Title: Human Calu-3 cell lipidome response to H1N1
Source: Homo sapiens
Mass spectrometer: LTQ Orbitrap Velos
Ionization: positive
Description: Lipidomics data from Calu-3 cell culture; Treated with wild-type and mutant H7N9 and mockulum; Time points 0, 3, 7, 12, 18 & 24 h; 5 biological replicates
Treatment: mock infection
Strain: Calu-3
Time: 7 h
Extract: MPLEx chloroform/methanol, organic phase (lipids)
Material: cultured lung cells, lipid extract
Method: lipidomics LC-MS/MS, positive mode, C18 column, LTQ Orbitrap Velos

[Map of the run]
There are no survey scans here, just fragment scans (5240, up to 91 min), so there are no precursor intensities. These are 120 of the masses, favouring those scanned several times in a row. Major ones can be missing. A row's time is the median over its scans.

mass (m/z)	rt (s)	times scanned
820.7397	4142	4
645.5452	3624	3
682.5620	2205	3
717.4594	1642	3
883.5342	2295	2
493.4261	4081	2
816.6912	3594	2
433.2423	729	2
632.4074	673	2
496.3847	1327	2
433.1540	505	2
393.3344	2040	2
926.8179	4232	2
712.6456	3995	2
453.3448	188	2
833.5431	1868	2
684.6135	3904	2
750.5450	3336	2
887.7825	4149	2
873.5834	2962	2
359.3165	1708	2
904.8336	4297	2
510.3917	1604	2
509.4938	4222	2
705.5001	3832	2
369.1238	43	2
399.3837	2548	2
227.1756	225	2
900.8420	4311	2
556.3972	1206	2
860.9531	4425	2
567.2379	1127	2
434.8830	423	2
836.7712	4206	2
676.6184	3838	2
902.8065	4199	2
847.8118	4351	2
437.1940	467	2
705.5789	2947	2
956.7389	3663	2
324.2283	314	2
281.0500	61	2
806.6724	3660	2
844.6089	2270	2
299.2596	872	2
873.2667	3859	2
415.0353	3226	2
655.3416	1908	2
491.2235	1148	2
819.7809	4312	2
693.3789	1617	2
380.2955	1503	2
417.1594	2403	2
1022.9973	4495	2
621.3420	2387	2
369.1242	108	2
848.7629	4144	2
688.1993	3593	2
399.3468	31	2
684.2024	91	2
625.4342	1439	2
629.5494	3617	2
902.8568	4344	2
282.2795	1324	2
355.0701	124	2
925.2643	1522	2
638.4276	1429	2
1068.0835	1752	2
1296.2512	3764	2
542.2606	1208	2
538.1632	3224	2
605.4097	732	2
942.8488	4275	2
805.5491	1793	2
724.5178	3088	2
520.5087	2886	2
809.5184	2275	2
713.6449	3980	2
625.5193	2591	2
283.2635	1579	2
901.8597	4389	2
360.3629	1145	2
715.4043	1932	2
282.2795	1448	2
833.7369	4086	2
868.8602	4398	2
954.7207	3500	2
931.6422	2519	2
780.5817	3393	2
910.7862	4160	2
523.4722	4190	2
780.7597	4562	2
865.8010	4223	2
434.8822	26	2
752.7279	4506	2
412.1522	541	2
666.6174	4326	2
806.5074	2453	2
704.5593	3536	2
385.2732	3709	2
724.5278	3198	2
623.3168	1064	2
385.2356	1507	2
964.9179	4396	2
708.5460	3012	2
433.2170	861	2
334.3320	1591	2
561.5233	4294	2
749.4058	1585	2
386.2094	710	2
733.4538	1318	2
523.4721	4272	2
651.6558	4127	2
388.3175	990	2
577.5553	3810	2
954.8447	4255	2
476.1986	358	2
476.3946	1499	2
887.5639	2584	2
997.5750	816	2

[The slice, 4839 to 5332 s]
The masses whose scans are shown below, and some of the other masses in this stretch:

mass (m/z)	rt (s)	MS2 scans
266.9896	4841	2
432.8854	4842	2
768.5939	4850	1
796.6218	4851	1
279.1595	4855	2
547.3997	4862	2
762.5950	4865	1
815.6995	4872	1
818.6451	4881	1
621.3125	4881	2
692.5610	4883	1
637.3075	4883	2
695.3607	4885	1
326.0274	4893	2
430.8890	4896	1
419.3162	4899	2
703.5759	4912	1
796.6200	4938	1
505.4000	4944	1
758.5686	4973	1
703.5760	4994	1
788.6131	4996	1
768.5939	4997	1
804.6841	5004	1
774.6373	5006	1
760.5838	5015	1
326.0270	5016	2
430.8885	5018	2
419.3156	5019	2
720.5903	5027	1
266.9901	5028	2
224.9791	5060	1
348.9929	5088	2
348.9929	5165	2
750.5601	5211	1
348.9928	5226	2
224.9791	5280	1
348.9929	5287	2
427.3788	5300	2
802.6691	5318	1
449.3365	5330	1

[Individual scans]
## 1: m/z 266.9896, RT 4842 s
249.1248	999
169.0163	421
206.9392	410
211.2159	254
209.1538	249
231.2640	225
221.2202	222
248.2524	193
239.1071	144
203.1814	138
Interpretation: Likely inorganic or metal-containing ion. This scan alone may not settle the call.

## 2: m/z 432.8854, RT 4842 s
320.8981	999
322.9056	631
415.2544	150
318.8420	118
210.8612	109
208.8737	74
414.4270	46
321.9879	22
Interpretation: Likely inorganic or metal-containing ion. This scan alone may not settle the call.

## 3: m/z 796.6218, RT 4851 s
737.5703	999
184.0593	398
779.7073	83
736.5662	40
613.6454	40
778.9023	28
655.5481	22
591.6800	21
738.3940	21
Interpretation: C46H87NO7P+; most likely C46H88NO8P as [M+H-H2O]+. No structure assigned.

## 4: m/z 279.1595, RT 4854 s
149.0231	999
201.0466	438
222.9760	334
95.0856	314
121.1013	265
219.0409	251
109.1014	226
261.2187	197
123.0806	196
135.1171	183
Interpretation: Assigned product ions: 149.0231 C8H5O3+, 121.1013 C9H13+, 109.1014 C8H13+, 95.0856 C7H11+. [M+H]+ of C16H22O4; a weak lead is Dibutyl phthalate, CCCCOC(=O)c1ccccc1C(=O)OCCCC or something close to it. Likely class: Benzene and substituted derivatives.
Structure candidates for C16H22O4 [M+H]+, most likely first: Dibutyl phthalate, CCCCOC(=O)c1ccccc1C(=O)OCCCC 0.08 | Octyl hydrogen phthalate, CCCCCCCCOC(=O)c1ccccc1C(=O)O 0.03 | not listed 0.89

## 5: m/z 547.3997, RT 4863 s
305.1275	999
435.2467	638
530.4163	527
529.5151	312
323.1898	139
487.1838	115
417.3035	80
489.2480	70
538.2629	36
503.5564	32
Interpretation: Ion formula C33H55O6+; adduct and structure open. This scan alone may not settle the call. Some main peaks are unassigned, so the spectrum may be mixed.

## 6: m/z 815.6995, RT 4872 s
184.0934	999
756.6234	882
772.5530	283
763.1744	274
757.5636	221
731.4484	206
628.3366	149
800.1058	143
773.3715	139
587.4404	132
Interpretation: Mass differences fit C3H9N to 756.6234. Ion formula probably C47H96N2O6P+.

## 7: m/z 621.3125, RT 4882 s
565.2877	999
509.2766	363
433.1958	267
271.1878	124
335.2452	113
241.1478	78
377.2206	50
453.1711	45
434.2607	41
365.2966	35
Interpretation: Ion formula C33H51O7P2+; adduct and structure open. This scan alone may not settle the call.

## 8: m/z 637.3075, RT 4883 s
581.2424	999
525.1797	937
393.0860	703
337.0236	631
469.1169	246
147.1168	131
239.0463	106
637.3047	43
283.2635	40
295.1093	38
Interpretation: Peaks explained: 581.2424 C29H43O8P2+, 525.1797 C25H35O8P2+, 393.0860 C15H23O8P2+. Ion formula probably C33H51O8P2+.
Structure candidates for C33H50O8P2 [M+H]+, most likely first: CC(C)(C)c1ccc(OP2(=O)OCC3(CO2)COP(=O)(Oc2ccc(C(C)(C)C)cc2C(C)(C)C)OC3)c(C(C)(C)C)c1 0.28 | not listed 0.72

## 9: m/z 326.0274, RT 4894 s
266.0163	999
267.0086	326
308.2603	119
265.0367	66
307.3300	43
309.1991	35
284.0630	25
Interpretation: Likely inorganic or metal-containing ion. This scan alone may not settle the call.

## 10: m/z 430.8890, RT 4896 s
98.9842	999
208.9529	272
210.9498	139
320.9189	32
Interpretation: Likely inorganic or metal-containing ion.

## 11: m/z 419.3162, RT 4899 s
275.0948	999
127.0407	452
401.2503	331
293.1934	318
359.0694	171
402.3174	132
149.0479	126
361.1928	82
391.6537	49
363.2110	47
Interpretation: Ion formula probably C26H43O4+. This scan alone may not settle the call. Some main peaks are unassigned, so the spectrum may be mixed.

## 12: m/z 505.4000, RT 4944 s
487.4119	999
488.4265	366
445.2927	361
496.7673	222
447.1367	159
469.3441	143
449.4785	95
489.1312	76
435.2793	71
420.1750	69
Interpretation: Ion formula probably C30H53N2O4+. This scan alone may not settle the call. Some main peaks are unassigned, so the spectrum may be mixed.

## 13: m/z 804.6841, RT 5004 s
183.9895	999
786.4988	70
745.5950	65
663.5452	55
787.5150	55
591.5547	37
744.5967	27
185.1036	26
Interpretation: Ion formula probably C46H95NO7P+. This scan alone may not settle the call.

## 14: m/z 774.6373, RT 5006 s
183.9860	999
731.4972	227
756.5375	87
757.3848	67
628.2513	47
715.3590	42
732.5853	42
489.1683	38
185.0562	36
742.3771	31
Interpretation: Ion formula probably C44H89NO7P+. This scan alone may not settle the call.

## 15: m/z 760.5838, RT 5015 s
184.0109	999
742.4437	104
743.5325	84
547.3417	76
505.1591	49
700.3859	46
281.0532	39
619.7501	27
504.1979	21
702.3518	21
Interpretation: Ion formula probably C42H83NO8P+. This scan alone may not settle the call. Some main peaks are unassigned, so the spectrum may be mixed.

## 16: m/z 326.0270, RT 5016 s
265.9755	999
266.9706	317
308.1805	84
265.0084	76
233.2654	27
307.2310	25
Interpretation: Likely inorganic or metal-containing ion. This scan alone may not settle the call.

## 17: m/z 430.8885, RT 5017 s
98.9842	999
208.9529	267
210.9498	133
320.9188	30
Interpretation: Likely inorganic or metal-containing ion.

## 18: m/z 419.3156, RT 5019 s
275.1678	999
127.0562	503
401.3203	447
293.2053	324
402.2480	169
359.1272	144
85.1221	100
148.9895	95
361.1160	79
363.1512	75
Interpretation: Ion formula probably C26H43O4+. This scan alone may not settle the call. Some main peaks are unassigned, so the spectrum may be mixed.

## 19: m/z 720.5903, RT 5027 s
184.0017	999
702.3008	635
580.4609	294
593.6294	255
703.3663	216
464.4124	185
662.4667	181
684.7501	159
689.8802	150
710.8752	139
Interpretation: Ion formula probably C40H83NO7P+. This scan alone may not settle the call.

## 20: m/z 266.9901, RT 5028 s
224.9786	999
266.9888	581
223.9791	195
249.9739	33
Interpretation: Likely inorganic or metal-containing ion.

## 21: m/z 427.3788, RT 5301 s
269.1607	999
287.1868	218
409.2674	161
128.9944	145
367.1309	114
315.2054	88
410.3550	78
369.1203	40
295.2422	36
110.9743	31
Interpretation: Ion formula C26H51O4+; adduct and structure open. This scan alone may not settle the call. Some main peaks are unassigned, so the spectrum may be mixed.

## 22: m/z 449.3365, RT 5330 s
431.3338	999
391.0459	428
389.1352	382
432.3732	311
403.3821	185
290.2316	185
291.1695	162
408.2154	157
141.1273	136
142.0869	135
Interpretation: By mass alone: 142.0869 C7H12NO2+, 141.1273 C9H17O+. Formula: undetermined. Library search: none.

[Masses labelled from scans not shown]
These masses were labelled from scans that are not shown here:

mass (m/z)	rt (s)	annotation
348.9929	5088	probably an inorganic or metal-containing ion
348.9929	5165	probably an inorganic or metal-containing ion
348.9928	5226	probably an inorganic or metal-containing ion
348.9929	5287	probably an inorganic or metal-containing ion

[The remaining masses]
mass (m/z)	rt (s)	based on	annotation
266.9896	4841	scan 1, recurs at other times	probably an inorganic or metal-containing ion (perhaps background, or a peak's tail)
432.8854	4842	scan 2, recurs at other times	probably an inorganic or metal-containing ion (perhaps background, or a peak's tail)
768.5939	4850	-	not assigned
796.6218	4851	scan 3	probably C46H88NO8P [M+H-H2O]+
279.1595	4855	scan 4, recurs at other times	tentatively Dibutyl phthalate or an isomer, C16H22O4 [M+H]+, usually a lab contaminant (perhaps background, or a peak's tail)
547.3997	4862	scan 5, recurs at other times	probably C33H55O6+ (the spectrum may be mixed) (perhaps background, or a peak's tail)
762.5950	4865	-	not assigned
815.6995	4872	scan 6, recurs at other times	tentatively C47H96N2O6P+ (perhaps background, or a peak's tail)
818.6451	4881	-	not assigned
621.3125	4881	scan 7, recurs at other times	probably C33H51O7P2+ (perhaps background, or a peak's tail)
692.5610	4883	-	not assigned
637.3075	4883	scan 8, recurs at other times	tentatively C33H51O8P2+ (perhaps background, or a peak's tail)
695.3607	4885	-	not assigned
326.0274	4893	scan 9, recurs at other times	probably an inorganic or metal-containing ion (perhaps background, or a peak's tail)
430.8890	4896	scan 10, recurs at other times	probably an inorganic or metal-containing ion (perhaps background, or a peak's tail)
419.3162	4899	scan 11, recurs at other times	tentatively C26H43O4+ (the spectrum may be mixed) (perhaps background, or a peak's tail)
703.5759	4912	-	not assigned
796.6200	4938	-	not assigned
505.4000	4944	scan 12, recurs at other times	tentatively C30H53N2O4+ (the spectrum may be mixed) (perhaps background, or a peak's tail)
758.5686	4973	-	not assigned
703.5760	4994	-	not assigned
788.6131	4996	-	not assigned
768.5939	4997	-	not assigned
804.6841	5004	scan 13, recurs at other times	tentatively C46H95NO7P+ (perhaps background, or a peak's tail)
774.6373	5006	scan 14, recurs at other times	tentatively C44H89NO7P+ (perhaps background, or a peak's tail)
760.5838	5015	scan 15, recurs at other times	tentatively C42H83NO8P+ (the spectrum may be mixed) (perhaps background, or a peak's tail)
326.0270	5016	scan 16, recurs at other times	probably an inorganic or metal-containing ion (perhaps background, or a peak's tail)
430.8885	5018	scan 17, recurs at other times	probably an inorganic or metal-containing ion (perhaps background, or a peak's tail)
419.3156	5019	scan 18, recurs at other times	tentatively C26H43O4+ (the spectrum may be mixed) (perhaps background, or a peak's tail)
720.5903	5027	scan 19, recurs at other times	tentatively C40H83NO7P+ (perhaps background, or a peak's tail)
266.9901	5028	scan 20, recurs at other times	probably an inorganic or metal-containing ion (perhaps background, or a peak's tail)
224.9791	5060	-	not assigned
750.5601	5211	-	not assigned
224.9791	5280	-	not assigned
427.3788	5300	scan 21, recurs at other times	probably C26H51O4+ (the spectrum may be mixed) (perhaps background, or a peak's tail)
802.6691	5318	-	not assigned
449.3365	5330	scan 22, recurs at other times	not assigned (perhaps background, or a peak's tail)